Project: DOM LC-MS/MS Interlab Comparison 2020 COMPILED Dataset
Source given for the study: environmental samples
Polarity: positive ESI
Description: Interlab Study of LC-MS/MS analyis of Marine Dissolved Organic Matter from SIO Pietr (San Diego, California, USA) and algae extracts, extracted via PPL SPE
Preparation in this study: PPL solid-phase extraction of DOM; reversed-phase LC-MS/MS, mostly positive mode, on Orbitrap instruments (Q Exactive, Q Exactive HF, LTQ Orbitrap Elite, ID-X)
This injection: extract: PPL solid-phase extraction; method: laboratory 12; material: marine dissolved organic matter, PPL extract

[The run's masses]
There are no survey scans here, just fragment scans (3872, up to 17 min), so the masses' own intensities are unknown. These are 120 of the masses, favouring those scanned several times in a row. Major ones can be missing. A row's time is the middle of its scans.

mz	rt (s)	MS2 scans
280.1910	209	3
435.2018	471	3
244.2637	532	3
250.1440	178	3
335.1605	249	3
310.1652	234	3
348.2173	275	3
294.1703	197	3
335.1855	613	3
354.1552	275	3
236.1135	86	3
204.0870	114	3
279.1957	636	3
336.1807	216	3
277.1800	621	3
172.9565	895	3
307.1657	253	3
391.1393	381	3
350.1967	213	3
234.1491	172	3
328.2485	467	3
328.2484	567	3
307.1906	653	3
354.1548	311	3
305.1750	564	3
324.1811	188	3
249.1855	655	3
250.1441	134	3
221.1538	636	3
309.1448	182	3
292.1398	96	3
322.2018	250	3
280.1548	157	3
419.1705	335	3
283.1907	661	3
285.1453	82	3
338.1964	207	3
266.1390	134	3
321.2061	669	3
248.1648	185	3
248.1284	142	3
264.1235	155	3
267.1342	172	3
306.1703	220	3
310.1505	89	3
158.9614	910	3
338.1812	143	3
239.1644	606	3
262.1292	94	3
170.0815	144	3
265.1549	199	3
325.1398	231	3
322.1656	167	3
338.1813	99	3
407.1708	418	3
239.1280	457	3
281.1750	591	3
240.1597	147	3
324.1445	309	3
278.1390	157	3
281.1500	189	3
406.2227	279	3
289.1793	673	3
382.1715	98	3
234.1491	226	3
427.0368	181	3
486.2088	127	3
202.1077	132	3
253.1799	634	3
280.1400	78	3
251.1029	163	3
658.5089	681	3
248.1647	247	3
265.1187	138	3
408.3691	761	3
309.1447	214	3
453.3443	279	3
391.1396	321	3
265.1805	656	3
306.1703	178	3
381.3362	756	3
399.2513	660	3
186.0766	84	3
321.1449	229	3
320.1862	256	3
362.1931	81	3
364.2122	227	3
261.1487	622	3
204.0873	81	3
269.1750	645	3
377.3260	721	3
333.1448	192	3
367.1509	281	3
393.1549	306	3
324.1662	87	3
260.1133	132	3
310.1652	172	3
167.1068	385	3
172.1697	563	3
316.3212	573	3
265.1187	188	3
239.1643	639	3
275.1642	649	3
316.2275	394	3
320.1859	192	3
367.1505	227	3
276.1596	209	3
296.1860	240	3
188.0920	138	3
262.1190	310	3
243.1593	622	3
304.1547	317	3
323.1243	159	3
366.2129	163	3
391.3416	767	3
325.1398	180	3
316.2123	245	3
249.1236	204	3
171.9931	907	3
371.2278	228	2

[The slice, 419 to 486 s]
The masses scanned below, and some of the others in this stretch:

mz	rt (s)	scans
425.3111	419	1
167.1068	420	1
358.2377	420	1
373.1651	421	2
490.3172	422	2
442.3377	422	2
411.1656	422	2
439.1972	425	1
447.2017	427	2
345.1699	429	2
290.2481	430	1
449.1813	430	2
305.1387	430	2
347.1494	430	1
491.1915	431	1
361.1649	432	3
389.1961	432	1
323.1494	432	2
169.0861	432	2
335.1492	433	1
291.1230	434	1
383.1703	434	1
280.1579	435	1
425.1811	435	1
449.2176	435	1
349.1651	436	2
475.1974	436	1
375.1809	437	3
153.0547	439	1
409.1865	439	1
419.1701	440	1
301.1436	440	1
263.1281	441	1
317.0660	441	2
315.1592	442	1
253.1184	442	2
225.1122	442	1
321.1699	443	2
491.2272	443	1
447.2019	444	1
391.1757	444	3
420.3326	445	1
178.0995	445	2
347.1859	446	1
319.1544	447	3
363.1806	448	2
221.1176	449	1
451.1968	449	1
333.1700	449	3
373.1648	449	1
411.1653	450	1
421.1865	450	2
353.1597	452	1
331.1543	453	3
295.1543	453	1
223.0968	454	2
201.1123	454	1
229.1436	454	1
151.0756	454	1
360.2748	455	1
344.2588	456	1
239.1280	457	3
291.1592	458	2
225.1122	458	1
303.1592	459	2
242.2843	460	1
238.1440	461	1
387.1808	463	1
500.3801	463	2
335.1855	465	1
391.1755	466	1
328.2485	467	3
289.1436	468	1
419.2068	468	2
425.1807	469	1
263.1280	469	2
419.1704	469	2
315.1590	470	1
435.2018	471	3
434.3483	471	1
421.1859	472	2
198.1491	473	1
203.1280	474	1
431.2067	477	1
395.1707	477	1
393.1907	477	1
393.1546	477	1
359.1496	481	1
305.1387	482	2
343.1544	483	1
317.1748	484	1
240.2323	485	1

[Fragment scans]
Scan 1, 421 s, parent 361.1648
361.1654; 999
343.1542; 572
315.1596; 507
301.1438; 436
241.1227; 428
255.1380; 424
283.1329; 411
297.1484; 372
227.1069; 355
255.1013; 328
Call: Ion formula C20H25O6+; adduct and structure open. Estimated probability 1.00.
Peak formulas, by exact mass: m/z 361.1654 precursor; m/z 343.1542 C20H23O5+ (H2O lost); m/z 315.1596 C19H23O4+ (CH2O2 lost); m/z 301.1438 C18H21O4+ (C2H4O2 lost); m/z 297.1484 C19H21O3+ (CH2O2 + H2O lost); m/z 283.1329 C18H19O3+ (C2H6O3 lost); m/z 255.1380 C17H19O2+ (C3H6O4 lost); m/z 255.1013 C16H15O3+ (C4H10O3 lost); m/z 241.1227 C16H17O2+ (C4H8O4 lost); m/z 227.1069 C15H15O2+ (C5H10O4 lost)

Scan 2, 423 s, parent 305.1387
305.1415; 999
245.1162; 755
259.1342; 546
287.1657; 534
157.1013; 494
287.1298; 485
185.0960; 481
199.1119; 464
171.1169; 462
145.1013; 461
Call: Ion formula C17H21O5+; adduct and structure open. Estimated probability 1.00.
Peak formulas, by exact mass: m/z 305.1415 precursor; m/z 287.1298 C17H19O4+ (H2O lost); m/z 259.1342 C16H19O3+ (CH2O2 lost); m/z 199.1119 C14H15O+ (C3H6O4 lost); m/z 185.0960 C13H13O+ (C4H8O4 lost); m/z 171.1169 C13H15+ (C4H6O5 lost); m/z 157.1013 C12H13+ (C5H8O5 lost); m/z 145.1013 C11H13+ (C6H8O5 lost)

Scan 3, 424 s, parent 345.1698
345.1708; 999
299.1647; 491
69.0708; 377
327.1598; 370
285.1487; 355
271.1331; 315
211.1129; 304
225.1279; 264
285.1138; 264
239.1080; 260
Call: Ion formula C20H25O5+; adduct and structure open. Estimated probability 1.00.
Peak formulas, by exact mass: m/z 345.1708 precursor; m/z 327.1598 C20H23O4+ (H2O lost); m/z 299.1647 C19H23O3+ (CH2O2 lost); m/z 285.1487 C18H21O3+ (C2H4O2 lost); m/z 285.1138 C17H17O4+ (C3H8O lost); m/z 271.1331 C17H19O3+ (C3H6O2 lost); m/z 239.1080 C16H15O2+ (C4H10O3 lost); m/z 225.1279 C16H17O+ (C4H8O4 lost); m/z 211.1129 C15H15O+ (C5H10O4 lost); m/z 69.0708 C5H9+

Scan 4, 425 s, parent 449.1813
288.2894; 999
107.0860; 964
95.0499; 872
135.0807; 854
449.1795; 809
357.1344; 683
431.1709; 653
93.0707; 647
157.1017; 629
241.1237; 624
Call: C23H29O9+; most likely C23H28O9 as [M+H]+. No structure assigned. Estimated probability 0.92.
Peak formulas, by exact mass: m/z 449.1795 precursor; m/z 431.1709 C23H27O8+ (H2O lost); m/z 357.1344 C20H21O6+ (C3H8O3 lost); m/z 241.1237 C16H17O2+; m/z 157.1017 C12H13+; m/z 135.0807 C9H11O+; m/z 107.0860 C8H11+; m/z 95.0499 C6H7O+; m/z 93.0707 C7H9+

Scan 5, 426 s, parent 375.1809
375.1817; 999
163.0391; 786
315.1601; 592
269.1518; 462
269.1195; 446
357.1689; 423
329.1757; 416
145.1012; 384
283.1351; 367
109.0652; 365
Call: C21H27O6+; most likely C21H26O6 as [M+H]+. No structure assigned. Estimated probability 0.83.
Chance of each structure for C21H26O6 [M+H]+: 2-Desmethylquassin, COC1=C(C)C2CC(=O)OC3CC4C(C)C=C(O)C(=O)C4(C)C(C1=O)C32C, p=0.15; none of these, p=0.85
Peak formulas, by exact mass: m/z 375.1817 precursor; m/z 329.1757 C20H25O4+ (CH2O2 lost); m/z 315.1601 C19H23O4+ (C2H4O2 lost); m/z 283.1351 C18H19O3+ (C3H8O3 lost); m/z 269.1195 C17H17O3+ (C4H10O3 lost); m/z 163.0391 C9H7O3+; m/z 145.1012 C11H13+; m/z 109.0652 C7H9O+

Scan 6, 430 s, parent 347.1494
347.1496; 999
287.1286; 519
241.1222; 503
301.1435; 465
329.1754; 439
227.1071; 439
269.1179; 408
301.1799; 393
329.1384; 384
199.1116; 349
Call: Ion formula C19H23O6+; adduct and structure open. Estimated probability 1.00.
Peak formulas, by exact mass: m/z 347.1496 precursor; m/z 329.1384 C19H21O5+ (H2O lost); m/z 301.1435 C18H21O4+ (CH2O2 lost); m/z 287.1286 C17H19O4+ (C2H4O2 lost); m/z 269.1179 C17H17O3+ (C2H6O3 lost); m/z 241.1222 C16H17O2+ (C3H6O4 lost); m/z 227.1071 C15H15O2+ (C4H8O4 lost); m/z 199.1116 C14H15O+ (C5H8O5 lost)

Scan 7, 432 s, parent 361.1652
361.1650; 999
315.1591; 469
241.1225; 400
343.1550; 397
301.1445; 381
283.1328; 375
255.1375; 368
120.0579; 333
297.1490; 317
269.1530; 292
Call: Ion formula C20H25O6+; adduct and structure open. Estimated probability 1.00.
Peak formulas, by exact mass: m/z 361.1650 precursor; m/z 343.1550 C20H23O5+ (H2O lost); m/z 315.1591 C19H23O4+ (CH2O2 lost); m/z 301.1445 C18H21O4+ (C2H4O2 lost); m/z 297.1490 C19H21O3+ (CH2O2 + H2O lost); m/z 283.1328 C18H19O3+ (C2H6O3 lost); m/z 255.1375 C17H19O2+ (C3H6O4 lost); m/z 241.1225 C16H17O2+ (C4H8O4 lost); m/z 120.0579 C8H8O+•

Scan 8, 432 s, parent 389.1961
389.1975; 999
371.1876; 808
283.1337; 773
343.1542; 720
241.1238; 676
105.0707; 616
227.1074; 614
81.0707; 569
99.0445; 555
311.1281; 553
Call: Ion formula C22H29O6+; adduct and structure open. Estimated probability 1.00.
Peak formulas, by exact mass: m/z 389.1975 precursor; m/z 371.1876 C22H27O5+ (H2O lost); m/z 343.1542 C20H23O5+ (C2H6O lost); m/z 311.1281 C19H19O4+; m/z 283.1337 C18H19O3+ (C4H10O3 lost); m/z 241.1238 C16H17O2+ (C6H12O4 lost); m/z 227.1074 C15H15O2+ (C7H14O4 lost); m/z 105.0707 C8H9+; m/z 99.0445 C5H7O2+; m/z 81.0707 C6H9+

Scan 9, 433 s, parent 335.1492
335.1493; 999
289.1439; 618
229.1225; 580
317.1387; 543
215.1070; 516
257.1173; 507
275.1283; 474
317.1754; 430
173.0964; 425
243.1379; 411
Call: Ion formula C18H23O6+; adduct and structure open. Estimated probability 1.00.
Peak formulas, by exact mass: m/z 335.1493 precursor; m/z 317.1387 C18H21O5+ (H2O lost); m/z 289.1439 C17H21O4+ (CH2O2 lost); m/z 275.1283 C16H19O4+ (C2H4O2 lost); m/z 257.1173 C16H17O3+ (C2H6O3 lost); m/z 243.1379 C16H19O2+ (C2H4O4 lost); m/z 229.1225 C15H17O2+ (C3H6O4 lost); m/z 215.1070 C14H15O2+ (C4H8O4 lost); m/z 173.0964 C12H13O+ (C6H10O5 lost)

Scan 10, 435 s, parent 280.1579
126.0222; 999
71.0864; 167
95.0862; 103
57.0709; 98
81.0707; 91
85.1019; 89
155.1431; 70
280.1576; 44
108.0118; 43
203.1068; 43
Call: C12H26NO4S+; most likely C12H25NO4S as [M+H]+. No structure assigned. Estimated probability 0.94. Class: Fatty Acyls.
Peak formulas, by exact mass: m/z 280.1576 precursor; m/z 155.1431 C10H19O+ (C2H7NO3S lost); m/z 126.0222 C2H8NO3S+ (C10H18O lost); m/z 108.0118 C2H6NO2S+ (C10H20O2 lost); m/z 95.0862 C7H11+; m/z 85.1019 C6H13+ (C6H13NO4S lost); m/z 81.0707 C6H9+; m/z 71.0864 C5H11+; m/z 57.0709 C4H9+

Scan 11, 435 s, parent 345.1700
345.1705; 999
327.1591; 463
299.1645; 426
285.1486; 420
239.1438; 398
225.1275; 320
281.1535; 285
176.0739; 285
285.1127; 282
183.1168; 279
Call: Ion formula C20H25O5+; adduct and structure open. Estimated probability 1.00.
Peak formulas, by exact mass: m/z 345.1705 precursor; m/z 327.1591 C20H23O4+ (H2O lost); m/z 299.1645 C19H23O3+ (CH2O2 lost); m/z 285.1486 C18H21O3+ (C2H4O2 lost); m/z 285.1127 C17H17O4+ (C3H8O lost); m/z 281.1535 C19H21O2+ (CH2O2 + H2O lost); m/z 239.1438 C17H19O+ (C3H6O4 lost); m/z 225.1275 C16H17O+ (C4H8O4 lost); m/z 183.1168 C14H15+ (C6H10O5 lost)

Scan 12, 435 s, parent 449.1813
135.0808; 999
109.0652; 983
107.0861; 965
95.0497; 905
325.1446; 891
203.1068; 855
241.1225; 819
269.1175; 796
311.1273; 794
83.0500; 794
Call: C23H29O9+; most likely C23H28O9 as [M+H]+. No structure assigned. Estimated probability 0.94.
Peak formulas, by exact mass: m/z 325.1446 C20H21O4+ (C3H8O5 lost); m/z 311.1273 C19H19O4+ (C4H10O5 lost); m/z 269.1175 C17H17O3+ (C6H12O6 lost); m/z 241.1225 C16H17O2+; m/z 203.1068 C13H15O2+; m/z 135.0808 C9H11O+; m/z 109.0652 C7H9O+; m/z 107.0861 C8H11+; m/z 95.0497 C6H7O+; m/z 83.0500 C5H7O+

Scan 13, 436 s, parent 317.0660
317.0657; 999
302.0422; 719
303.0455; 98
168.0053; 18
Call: Ion formula C16H13O7+; adduct and structure open. Estimated probability 1.00. Class: Flavonoids.
Peak formulas, by exact mass: m/z 317.0657 precursor; m/z 302.0422 C15H10O7+•

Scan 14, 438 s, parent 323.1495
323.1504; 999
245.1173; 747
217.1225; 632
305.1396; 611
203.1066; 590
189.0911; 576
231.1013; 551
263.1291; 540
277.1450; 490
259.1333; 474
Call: C17H23O6+; most likely C17H22O6 as [M+H]+. No structure assigned. Estimated probability 0.89.
Peak formulas, by exact mass: m/z 323.1504 precursor; m/z 305.1396 C17H21O5+ (H2O lost); m/z 277.1450 C16H21O4+ (CH2O2 lost); m/z 263.1291 C15H19O4+ (C2H4O2 lost); m/z 259.1333 C16H19O3+ (CH2O2 + H2O lost); m/z 245.1173 C15H17O3+ (C2H6O3 lost); m/z 231.1013 C14H15O3+ (C3H8O3 lost); m/z 217.1225 C14H17O2+ (C3H6O4 lost); m/z 203.1066 C13H15O2+ (C4H8O4 lost); m/z 189.0911 C12H13O2+ (C5H10O4 lost)

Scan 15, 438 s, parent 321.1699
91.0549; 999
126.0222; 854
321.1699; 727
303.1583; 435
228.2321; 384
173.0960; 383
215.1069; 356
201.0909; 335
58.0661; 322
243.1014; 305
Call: C18H25O5+; most likely C18H24O5 as [M+H]+. No structure assigned. Estimated probability 0.94.
Peak formulas, by exact mass: m/z 321.1699 precursor; m/z 243.1014 C15H15O3+; m/z 215.1069 C14H15O2+ (C4H10O3 lost); m/z 201.0909 C13H13O2+ (C5H12O3 lost); m/z 173.0960 C12H13O+ (C6H12O4 lost); m/z 91.0549 C7H7+

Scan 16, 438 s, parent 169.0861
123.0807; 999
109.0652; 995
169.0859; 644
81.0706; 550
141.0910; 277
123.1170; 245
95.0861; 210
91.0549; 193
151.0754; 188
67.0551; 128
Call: Ion formula C9H13O3+; adduct and structure open. Estimated probability 1.00.
Chance of each structure: 4,7-dioxononanoic acid, CCC(=O)CCC(=O)CCC(=O)O as [M+H-H2O]+, p=0.07; Epoxyoxophorone, CC1(C)CC(=O)C2OC2(C)C1=O as [M+H]+, p=0.04; none of these, p=0.89
Peak formulas, by exact mass: m/z 169.0859 precursor; m/z 151.0754 C9H11O2+ (H2O lost); m/z 141.0910 C8H13O2+ (CO lost); m/z 109.0652 C7H9O+ (C2H4O2 lost); m/z 95.0861 C7H11+ (C2H2O3 lost); m/z 91.0549 C7H7+ (C2H6O3 lost); m/z 81.0706 C6H9+ (C3H4O3 lost); m/z 67.0551 C5H7+ (C4H6O3 lost)

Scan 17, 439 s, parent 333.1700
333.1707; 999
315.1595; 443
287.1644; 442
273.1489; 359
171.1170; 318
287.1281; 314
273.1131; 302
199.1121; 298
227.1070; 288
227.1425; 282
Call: Ion formula C19H25O5+; adduct and structure open. Estimated probability 1.00.
Peak formulas, by exact mass: m/z 333.1707 precursor; m/z 315.1595 C19H23O4+ (H2O lost); m/z 287.1644 C18H23O3+ (CH2O2 lost); m/z 287.1281 C17H19O4+ (C2H6O lost); m/z 273.1489 C17H21O3+ (C2H4O2 lost); m/z 273.1131 C16H17O4+ (C3H8O lost); m/z 227.1070 C15H15O2+ (C4H10O3 lost); m/z 199.1121 C14H15O+ (C5H10O4 lost); m/z 171.1170 C13H15+ (C6H10O5 lost)

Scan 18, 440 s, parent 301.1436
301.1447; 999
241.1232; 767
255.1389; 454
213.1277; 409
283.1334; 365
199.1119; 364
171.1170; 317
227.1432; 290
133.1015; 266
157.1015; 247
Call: Ion formula C18H21O4+; adduct and structure open. Estimated probability 1.00.
Peak formulas, by exact mass: m/z 301.1447 precursor; m/z 283.1334 C18H19O3+ (H2O lost); m/z 255.1389 C17H19O2+ (CH2O2 lost); m/z 241.1232 C16H17O2+ (C2H4O2 lost); m/z 227.1432 C16H19O+ (C2H2O3 lost); m/z 213.1277 C15H17O+ (C3H4O3 lost); m/z 199.1119 C14H15O+ (C4H6O3 lost); m/z 171.1170 C13H15+ (C5H6O4 lost); m/z 157.1015 C12H13+ (C6H8O4 lost)

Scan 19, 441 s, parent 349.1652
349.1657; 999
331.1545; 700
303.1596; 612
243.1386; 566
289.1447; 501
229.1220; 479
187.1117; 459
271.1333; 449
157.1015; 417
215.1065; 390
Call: Ion formula C19H25O6+; adduct and structure open. Estimated probability 1.00.
Peak formulas, by exact mass: m/z 349.1657 precursor; m/z 331.1545 C19H23O5+ (H2O lost); m/z 303.1596 C18H23O4+ (CH2O2 lost); m/z 289.1447 C17H21O4+ (C2H4O2 lost); m/z 271.1333 C17H19O3+ (C2H6O3 lost); m/z 243.1386 C16H19O2+ (C3H6O4 lost); m/z 229.1220 C15H17O2+ (C4H8O4 lost); m/z 215.1065 C14H15O2+ (C5H10O4 lost); m/z 187.1117 C13H15O+ (C6H10O5 lost); m/z 157.1015 C12H13+ (C7H12O6 lost)

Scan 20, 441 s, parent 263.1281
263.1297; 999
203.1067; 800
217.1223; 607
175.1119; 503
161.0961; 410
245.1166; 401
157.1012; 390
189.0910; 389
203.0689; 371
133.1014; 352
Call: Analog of Terrecyclic Acid (C=C1C(=O)CC2C3CCC(C(=O)O)C12CC3(C)C); mass difference +13.9793, +O -H2. That gives C15H18O4 ([M+H]+). The formula is firmer than the structure.
Peak formulas, by exact mass: m/z 263.1297 precursor; m/z 217.1223 C14H17O2+ (CH2O2 lost); m/z 203.1067 C13H15O2+ (C2H4O2 lost); m/z 189.0910 C12H13O2+ (C3H6O2 lost); m/z 175.1119 C12H15O+ (C3H4O3 lost); m/z 161.0961 C11H13O+ (C4H6O3 lost); m/z 157.1012 C12H13+ (C3H6O4 lost)

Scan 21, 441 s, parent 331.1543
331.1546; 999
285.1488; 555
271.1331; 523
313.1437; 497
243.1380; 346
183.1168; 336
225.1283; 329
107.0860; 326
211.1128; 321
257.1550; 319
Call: Ion formula C19H23O5+; adduct and structure open. Estimated probability 1.00.
Peak formulas, by exact mass: m/z 331.1546 precursor; m/z 313.1437 C19H21O4+ (H2O lost); m/z 285.1488 C18H21O3+ (CH2O2 lost); m/z 271.1331 C17H19O3+ (C2H4O2 lost); m/z 257.1550 C17H21O2+ (C2H2O3 lost); m/z 243.1380 C16H19O2+ (C3H4O3 lost); m/z 225.1283 C16H17O+ (C3H6O4 lost); m/z 211.1128 C15H15O+ (C4H8O4 lost); m/z 183.1168 C14H15+ (C5H8O5 lost); m/z 107.0860 C8H11+

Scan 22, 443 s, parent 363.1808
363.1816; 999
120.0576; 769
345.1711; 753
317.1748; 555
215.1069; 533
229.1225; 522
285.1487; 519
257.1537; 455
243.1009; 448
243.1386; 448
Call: C20H27O6+; most likely C20H26O6 as [M+H]+. No structure assigned. Estimated probability 0.83.
Peak formulas, by exact mass: m/z 363.1816 precursor; m/z 345.1711 C20H25O5+ (H2O lost); m/z 317.1748 C19H25O4+ (CH2O2 lost); m/z 285.1487 C18H21O3+ (C2H6O3 lost); m/z 257.1537 C17H21O2+ (C3H6O4 lost); m/z 243.1386 C16H19O2+ (C4H8O4 lost); m/z 229.1225 C15H17O2+ (C5H10O4 lost); m/z 215.1069 C14H15O2+ (C6H12O4 lost); m/z 120.0576 C8H8O+•

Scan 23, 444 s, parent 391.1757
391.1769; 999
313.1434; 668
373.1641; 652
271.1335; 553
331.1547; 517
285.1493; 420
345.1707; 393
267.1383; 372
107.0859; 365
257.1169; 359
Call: C21H27O7+; most likely C21H26O7 as [M+H]+. No structure assigned. Estimated probability 0.76.
Peak formulas, by exact mass: m/z 391.1769 precursor; m/z 373.1641 C21H25O6+ (H2O lost); m/z 345.1707 C20H25O5+ (CH2O2 lost); m/z 331.1547 C19H23O5+ (C2H4O2 lost); m/z 313.1434 C19H21O4+ (C2H6O3 lost); m/z 285.1493 C18H21O3+ (C3H6O4 lost); m/z 271.1335 C17H19O3+ (C4H8O4 lost); m/z 267.1383 C18H19O2+ (C3H8O5 lost); m/z 257.1169 C16H17O3+ (C5H10O4 lost); m/z 107.0859 C8H11+

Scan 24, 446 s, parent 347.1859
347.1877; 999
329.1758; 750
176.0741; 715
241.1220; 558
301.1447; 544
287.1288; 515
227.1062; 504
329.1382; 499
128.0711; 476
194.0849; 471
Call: Ion formula C20H27O5+; adduct and structure open. Estimated probability 1.00.
Peak formulas, by exact mass: m/z 347.1877 precursor; m/z 329.1758 C20H25O4+ (H2O lost); m/z 301.1447 C18H21O4+ (C2H6O lost); m/z 287.1288 C17H19O4+ (C3H8O lost); m/z 241.1220 C16H17O2+ (C4H10O3 lost); m/z 227.1062 C15H15O2+ (C5H12O3 lost)

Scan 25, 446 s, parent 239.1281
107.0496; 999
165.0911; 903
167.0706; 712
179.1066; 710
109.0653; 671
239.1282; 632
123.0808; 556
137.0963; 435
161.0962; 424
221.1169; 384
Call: Ion formula C13H19O4+; adduct and structure open. Estimated probability 1.00.
Peak formulas, by exact mass: m/z 239.1282 precursor; m/z 221.1169 C13H17O3+ (H2O lost); m/z 179.1066 C11H15O2+ (C2H4O2 lost); m/z 167.0706 C9H11O3+ (C4H8O lost); m/z 165.0911 C10H13O2+ (C3H6O2 lost); m/z 161.0962 C11H13O+ (C2H6O3 lost); m/z 137.0963 C9H13O+ (C4H6O3 lost); m/z 109.0653 C7H9O+ (C6H10O3 lost); m/z 107.0496 C7H7O+ (C6H12O3 lost)

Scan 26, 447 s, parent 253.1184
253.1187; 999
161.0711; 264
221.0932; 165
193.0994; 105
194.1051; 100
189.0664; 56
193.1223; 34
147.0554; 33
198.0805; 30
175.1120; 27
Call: C12H17N2O4+; most likely C12H16N2O4 as [M+H]+. No structure assigned. Estimated probability 0.95.
Peak formulas, by exact mass: m/z 253.1187 precursor; m/z 221.0932 C11H13N2O3+ (CH4O lost); m/z 198.0805 C12H10N2O+•; m/z 194.1051 C10H14N2O2+•; m/z 189.0664 C10H9N2O2+; m/z 161.0711 C9H9N2O+ (C3H8O3 lost); m/z 147.0554 C8H7N2O+ (C4H10O3 lost)

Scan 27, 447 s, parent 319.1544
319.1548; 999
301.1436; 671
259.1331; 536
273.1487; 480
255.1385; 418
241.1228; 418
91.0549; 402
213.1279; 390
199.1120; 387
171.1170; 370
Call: Ion formula C18H23O5+; adduct and structure open. Estimated probability 0.99.
Peak formulas, by exact mass: m/z 319.1548 precursor; m/z 301.1436 C18H21O4+ (H2O lost); m/z 273.1487 C17H21O3+ (CH2O2 lost); m/z 259.1331 C16H19O3+ (C2H4O2 lost); m/z 255.1385 C17H19O2+ (CH2O2 + H2O lost); m/z 241.1228 C16H17O2+ (C2H6O3 lost); m/z 213.1279 C15H17O+ (C3H6O4 lost); m/z 199.1120 C14H15O+ (C4H8O4 lost); m/z 171.1170 C13H15+ (C5H8O5 lost); m/z 91.0549 C7H7+

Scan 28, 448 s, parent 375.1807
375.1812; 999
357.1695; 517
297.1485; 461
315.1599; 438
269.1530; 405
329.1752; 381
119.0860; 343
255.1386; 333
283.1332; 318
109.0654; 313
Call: Ion formula C21H27O6+; adduct and structure open. Estimated probability 1.00.
Peak formulas, by exact mass: m/z 375.1812 precursor; m/z 357.1695 C21H25O5+ (H2O lost); m/z 329.1752 C20H25O4+ (CH2O2 lost); m/z 315.1599 C19H23O4+ (C2H4O2 lost); m/z 297.1485 C19H21O3+ (C2H6O3 lost); m/z 283.1332 C18H19O3+ (C3H8O3 lost); m/z 255.1386 C17H19O2+ (C4H8O4 lost); m/z 119.0860 C9H11+; m/z 109.0654 C7H9O+

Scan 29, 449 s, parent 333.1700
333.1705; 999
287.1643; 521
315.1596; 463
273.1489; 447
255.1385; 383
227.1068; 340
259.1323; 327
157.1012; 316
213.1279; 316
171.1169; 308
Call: Ion formula C19H25O5+; adduct and structure open. Estimated probability 1.00.
Peak formulas, by exact mass: m/z 333.1705 precursor; m/z 315.1596 C19H23O4+ (H2O lost); m/z 287.1643 C18H23O3+ (CH2O2 lost); m/z 273.1489 C17H21O3+ (C2H4O2 lost); m/z 255.1385 C17H19O2+ (C2H6O3 lost); m/z 227.1068 C15H15O2+ (C4H10O3 lost); m/z 213.1279 C15H17O+ (C4H8O4 lost); m/z 171.1169 C13H15+ (C6H10O5 lost); m/z 157.1012 C12H13+ (C7H12O5 lost)

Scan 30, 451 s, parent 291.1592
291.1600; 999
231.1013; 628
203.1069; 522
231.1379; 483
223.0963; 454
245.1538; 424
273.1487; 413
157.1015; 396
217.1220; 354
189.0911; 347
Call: Ion formula C17H23O4+; adduct and structure open. Estimated probability 1.00.
Peak formulas, by exact mass: m/z 291.1600 precursor; m/z 273.1487 C17H21O3+ (H2O lost); m/z 245.1538 C16H21O2+ (CH2O2 lost); m/z 231.1379 C15H19O2+ (C2H4O2 lost); m/z 231.1013 C14H15O3+ (C3H8O lost); m/z 223.0963 C12H15O4+ (C5H8 lost); m/z 217.1220 C14H17O2+ (C3H6O2 lost); m/z 203.1069 C13H15O2+ (C4H8O2 lost); m/z 189.0911 C12H13O2+ (C5H10O2 lost); m/z 157.1015 C12H13+ (C5H10O4 lost)

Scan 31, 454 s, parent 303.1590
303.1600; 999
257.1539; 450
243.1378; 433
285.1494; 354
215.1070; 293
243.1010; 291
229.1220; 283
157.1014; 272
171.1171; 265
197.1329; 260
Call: Ion formula C18H23O4+; adduct and structure open. Estimated probability 0.99.
Peak formulas, by exact mass: m/z 303.1600 precursor; m/z 285.1494 C18H21O3+ (H2O lost); m/z 257.1539 C17H21O2+ (CH2O2 lost); m/z 243.1378 C16H19O2+ (C2H4O2 lost); m/z 229.1220 C15H17O2+ (C3H6O2 lost); m/z 215.1070 C14H15O2+ (C4H8O2 lost); m/z 197.1329 C15H17+ (C3H6O4 lost); m/z 171.1171 C13H15+ (C5H8O4 lost); m/z 157.1014 C12H13+ (C6H10O4 lost)

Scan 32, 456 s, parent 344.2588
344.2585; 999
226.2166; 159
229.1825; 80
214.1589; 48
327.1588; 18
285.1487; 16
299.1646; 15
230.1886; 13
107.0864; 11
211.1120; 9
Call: Ion formula C22H34NO2+; adduct and structure open. Estimated probability 0.92.
Peak formulas, by exact mass: m/z 344.2585 precursor; m/z 229.1825 C16H23N+•; m/z 226.2166 C14H28NO+ (C8H6O lost); m/z 214.1589 C15H20N+ (C7H14O2 lost); m/z 107.0864 C8H11+

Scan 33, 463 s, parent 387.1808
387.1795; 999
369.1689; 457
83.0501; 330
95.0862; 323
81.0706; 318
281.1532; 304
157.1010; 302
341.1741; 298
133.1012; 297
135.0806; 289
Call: Ion formula C22H27O6+; adduct and structure open. Estimated probability 0.98.
Peak formulas, by exact mass: m/z 387.1795 precursor; m/z 341.1741 C21H25O4+ (CH2O2 lost); m/z 281.1532 C19H21O2+ (C3H6O4 lost); m/z 157.1010 C12H13+; m/z 135.0806 C9H11O+; m/z 95.0862 C7H11+; m/z 83.0501 C5H7O+; m/z 81.0706 C6H9+

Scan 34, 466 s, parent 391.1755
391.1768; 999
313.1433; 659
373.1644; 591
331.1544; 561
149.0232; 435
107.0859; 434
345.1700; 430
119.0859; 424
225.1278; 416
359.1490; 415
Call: C21H27O7+; most likely C21H26O7 as [M+H]+. No structure assigned. Estimated probability 0.86.
Chance of each structure for C21H26O7 [M+H]+: Salvinorin B, COC(=O)C1CC(O)C(=O)C2C1(C)CCC1C(=O)OC(c3ccoc3)CC12C, p=0.49; COC1C(=O)C=C(C)C2CC3OC(=O)CC4C(C)C(=O)C5(O)OCC34C5C21C, p=0.10; C=C1CC23CC1(O)CCC2C12C=COC(O1)C(C)(C(=O)OC)C2C3C(=O)OC, p=0.04; none of these, p=0.37
Peak formulas, by exact mass: m/z 391.1768 precursor; m/z 373.1644 C21H25O6+ (H2O lost); m/z 359.1490 C20H23O6+ (CH4O lost); m/z 345.1700 C20H25O5+ (CH2O2 lost); m/z 331.1544 C19H23O5+ (C2H4O2 lost); m/z 313.1433 C19H21O4+ (C2H6O3 lost); m/z 225.1278 C16H17O+ (C5H10O6 lost); m/z 149.0232 C8H5O3+; m/z 119.0859 C9H11+; m/z 107.0859 C8H11+

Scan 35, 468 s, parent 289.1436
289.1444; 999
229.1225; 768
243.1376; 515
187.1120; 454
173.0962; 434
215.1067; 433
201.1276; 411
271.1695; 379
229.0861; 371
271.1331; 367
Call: Ion formula C17H21O4+; adduct and structure open. Estimated probability 1.00.
Peak formulas, by exact mass: m/z 289.1444 precursor; m/z 271.1331 C17H19O3+ (H2O lost); m/z 243.1376 C16H19O2+ (CH2O2 lost); m/z 229.1225 C15H17O2+ (C2H4O2 lost); m/z 229.0861 C14H13O3+ (C3H8O lost); m/z 215.1067 C14H15O2+ (C3H6O2 lost); m/z 201.1276 C14H17O+ (C3H4O3 lost); m/z 187.1120 C13H15O+ (C4H6O3 lost); m/z 173.0962 C12H13O+ (C5H8O3 lost)

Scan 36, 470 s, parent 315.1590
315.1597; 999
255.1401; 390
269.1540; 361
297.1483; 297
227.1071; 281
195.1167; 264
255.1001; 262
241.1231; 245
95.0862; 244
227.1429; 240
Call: Ion formula C19H23O4+; adduct and structure open. Estimated probability 1.00.
Peak formulas, by exact mass: m/z 315.1597 precursor; m/z 297.1483 C19H21O3+ (H2O lost); m/z 269.1540 C18H21O2+ (CH2O2 lost); m/z 255.1401 C17H19O2+ (C2H4O2 lost); m/z 241.1231 C16H17O2+ (C3H6O2 lost); m/z 227.1429 C16H19O+ (C3H4O3 lost); m/z 227.1071 C15H15O2+ (C4H8O2 lost); m/z 195.1167 C15H15+ (C4H8O4 lost); m/z 95.0862 C7H11+

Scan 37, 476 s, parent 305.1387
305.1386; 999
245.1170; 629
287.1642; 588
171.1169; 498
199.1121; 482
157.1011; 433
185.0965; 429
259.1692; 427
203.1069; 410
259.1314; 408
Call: Ion formula C17H21O5+; adduct and structure open. Estimated probability 1.00.
Peak formulas, by exact mass: m/z 305.1386 precursor; m/z 245.1170 C15H17O3+ (C2H4O2 lost); m/z 203.1069 C13H15O2+ (C4H6O3 lost); m/z 199.1121 C14H15O+ (C3H6O4 lost); m/z 185.0965 C13H13O+ (C4H8O4 lost); m/z 171.1169 C13H15+ (C4H6O5 lost); m/z 157.1011 C12H13+ (C5H8O5 lost)

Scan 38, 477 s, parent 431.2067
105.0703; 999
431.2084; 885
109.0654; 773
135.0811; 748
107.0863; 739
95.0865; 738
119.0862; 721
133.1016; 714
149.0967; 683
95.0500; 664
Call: C24H31O7+; most likely C24H30O7 as [M+H]+. No structure assigned. Estimated probability 0.86.
Peak formulas, by exact mass: m/z 431.2084 precursor; m/z 149.0967 C10H13O+; m/z 135.0811 C9H11O+; m/z 119.0862 C9H11+; m/z 109.0654 C7H9O+; m/z 107.0863 C8H11+; m/z 105.0703 C8H9+; m/z 95.0865 C7H11+; m/z 95.0500 C6H7O+

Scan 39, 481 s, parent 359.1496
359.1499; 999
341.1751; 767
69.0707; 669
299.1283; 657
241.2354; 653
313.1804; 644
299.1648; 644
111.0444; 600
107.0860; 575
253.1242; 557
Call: Ion formula C20H23O6+; adduct and structure open. Estimated probability 0.98.
Peak formulas, by exact mass: m/z 359.1499 precursor; m/z 299.1283 C18H19O4+ (C2H4O2 lost); m/z 253.1242 C17H17O2+ (C3H6O4 lost); m/z 111.0444 C6H7O2+; m/z 107.0860 C8H11+; m/z 69.0707 C5H9+

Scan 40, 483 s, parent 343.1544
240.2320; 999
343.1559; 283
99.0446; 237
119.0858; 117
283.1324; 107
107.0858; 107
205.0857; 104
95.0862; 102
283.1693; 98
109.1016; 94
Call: Ion formula C20H23O5+; adduct and structure open.

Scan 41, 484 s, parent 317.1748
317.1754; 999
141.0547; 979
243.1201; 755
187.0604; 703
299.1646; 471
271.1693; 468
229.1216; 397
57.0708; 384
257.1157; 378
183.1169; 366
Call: Ion formula C19H25O4+; adduct and structure open. Estimated probability 1.00.
Peak formulas, by exact mass: m/z 317.1754 precursor; m/z 299.1646 C19H23O3+ (H2O lost); m/z 271.1693 C18H23O2+ (CH2O2 lost); m/z 183.1169 C14H15+ (C5H10O4 lost); m/z 141.0547 C7H9O3+ (C12H16O lost); m/z 57.0708 C4H9+

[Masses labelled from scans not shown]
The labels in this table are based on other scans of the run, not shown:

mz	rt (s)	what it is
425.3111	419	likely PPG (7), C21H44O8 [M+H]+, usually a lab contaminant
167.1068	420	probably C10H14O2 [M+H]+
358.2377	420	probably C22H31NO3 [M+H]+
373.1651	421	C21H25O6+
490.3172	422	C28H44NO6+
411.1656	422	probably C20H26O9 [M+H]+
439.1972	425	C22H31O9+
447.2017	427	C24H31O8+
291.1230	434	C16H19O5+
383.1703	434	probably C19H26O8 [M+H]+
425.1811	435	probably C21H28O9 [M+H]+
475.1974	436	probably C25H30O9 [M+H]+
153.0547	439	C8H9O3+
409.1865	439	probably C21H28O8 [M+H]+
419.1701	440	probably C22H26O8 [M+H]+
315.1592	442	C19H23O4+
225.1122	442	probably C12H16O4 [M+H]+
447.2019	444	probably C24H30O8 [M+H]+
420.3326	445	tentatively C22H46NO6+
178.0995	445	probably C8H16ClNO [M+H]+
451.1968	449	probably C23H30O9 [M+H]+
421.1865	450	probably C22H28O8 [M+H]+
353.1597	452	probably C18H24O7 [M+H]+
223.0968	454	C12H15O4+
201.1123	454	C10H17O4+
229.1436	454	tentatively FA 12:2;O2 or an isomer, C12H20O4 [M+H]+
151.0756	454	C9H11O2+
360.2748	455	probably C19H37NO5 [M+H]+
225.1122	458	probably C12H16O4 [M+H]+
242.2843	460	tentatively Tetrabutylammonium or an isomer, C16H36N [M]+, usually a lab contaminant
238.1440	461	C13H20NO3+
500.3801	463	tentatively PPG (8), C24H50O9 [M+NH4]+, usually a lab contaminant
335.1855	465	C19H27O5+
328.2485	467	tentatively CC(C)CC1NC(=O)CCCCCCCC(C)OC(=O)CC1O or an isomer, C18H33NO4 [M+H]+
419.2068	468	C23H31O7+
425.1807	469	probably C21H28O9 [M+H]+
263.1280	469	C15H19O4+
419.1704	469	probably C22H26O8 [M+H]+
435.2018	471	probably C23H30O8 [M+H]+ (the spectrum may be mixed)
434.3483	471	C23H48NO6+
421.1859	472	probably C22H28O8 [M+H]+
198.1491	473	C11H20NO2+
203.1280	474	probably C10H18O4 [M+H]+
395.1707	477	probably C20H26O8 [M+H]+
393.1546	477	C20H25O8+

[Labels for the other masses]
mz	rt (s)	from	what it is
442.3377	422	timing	probably [M+NH4]+ of the molecule that gives 425.3111 (likely PPG (7)), usually a lab contaminant
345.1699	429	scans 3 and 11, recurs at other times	C20H25O5+ (perhaps background, or a peak's tail)
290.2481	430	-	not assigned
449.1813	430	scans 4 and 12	probably C23H28O9 [M+H]+
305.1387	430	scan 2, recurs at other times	C17H21O5+ (perhaps background, or a peak's tail)
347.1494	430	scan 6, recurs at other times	C19H23O6+ (perhaps background, or a peak's tail)
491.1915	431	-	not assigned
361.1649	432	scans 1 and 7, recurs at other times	C20H25O6+ (perhaps background, or a peak's tail)
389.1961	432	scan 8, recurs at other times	C22H29O6+ (perhaps background, or a peak's tail)
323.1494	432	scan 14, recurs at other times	probably C17H22O6 [M+H]+ (perhaps background, or a peak's tail)
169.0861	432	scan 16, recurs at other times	C9H13O3+ (perhaps background, or a peak's tail)
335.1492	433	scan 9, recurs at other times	C18H23O6+ (perhaps background, or a peak's tail)
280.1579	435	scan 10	probably C12H25NO4S [M+H]+
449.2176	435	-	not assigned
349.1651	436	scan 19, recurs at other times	C19H25O6+ (perhaps background, or a peak's tail)
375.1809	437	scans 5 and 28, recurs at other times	probably C21H26O6 [M+H]+ (perhaps background, or a peak's tail)
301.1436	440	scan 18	C18H21O4+
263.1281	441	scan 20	probably C15H18O4 [M+H]+
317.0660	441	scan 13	C16H13O7+
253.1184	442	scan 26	probably C12H16N2O4 [M+H]+
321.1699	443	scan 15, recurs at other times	probably C18H24O5 [M+H]+ (perhaps background, or a peak's tail)
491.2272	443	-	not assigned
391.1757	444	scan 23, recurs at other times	probably C21H26O7 [M+H]+ (perhaps background, or a peak's tail)
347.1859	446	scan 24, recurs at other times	C20H27O5+ (perhaps background, or a peak's tail)
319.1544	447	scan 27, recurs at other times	C18H23O5+ (perhaps background, or a peak's tail)
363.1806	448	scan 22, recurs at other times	probably C20H26O6 [M+H]+ (perhaps background, or a peak's tail)
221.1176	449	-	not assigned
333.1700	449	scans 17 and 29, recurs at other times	C19H25O5+ (perhaps background, or a peak's tail)
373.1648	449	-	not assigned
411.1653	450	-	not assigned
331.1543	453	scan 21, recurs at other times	C19H23O5+ (perhaps background, or a peak's tail)
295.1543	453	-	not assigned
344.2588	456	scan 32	C22H34NO2+
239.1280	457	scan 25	C13H19O4+
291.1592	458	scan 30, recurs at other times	C17H23O4+ (perhaps background, or a peak's tail)
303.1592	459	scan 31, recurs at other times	C18H23O4+ (perhaps background, or a peak's tail)
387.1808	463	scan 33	C22H27O6+
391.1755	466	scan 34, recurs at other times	probably C21H26O7 [M+H]+ (perhaps background, or a peak's tail)
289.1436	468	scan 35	C17H21O4+
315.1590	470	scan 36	C19H23O4+
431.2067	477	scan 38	probably C24H30O7 [M+H]+
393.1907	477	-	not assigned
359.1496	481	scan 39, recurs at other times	C20H23O6+ (perhaps background, or a peak's tail)
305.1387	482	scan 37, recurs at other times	C17H21O5+ (perhaps background, or a peak's tail)
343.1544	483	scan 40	probably C20H23O5+
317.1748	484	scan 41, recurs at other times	C19H25O4+ (perhaps background, or a peak's tail)
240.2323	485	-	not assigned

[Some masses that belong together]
- At 419 s, 2 masses probably come from one molecule, likely PPG (7) (C21H44O8), usually a lab contaminant: 425.3111 [M+H]+ and 442.3377 [M+NH4]+.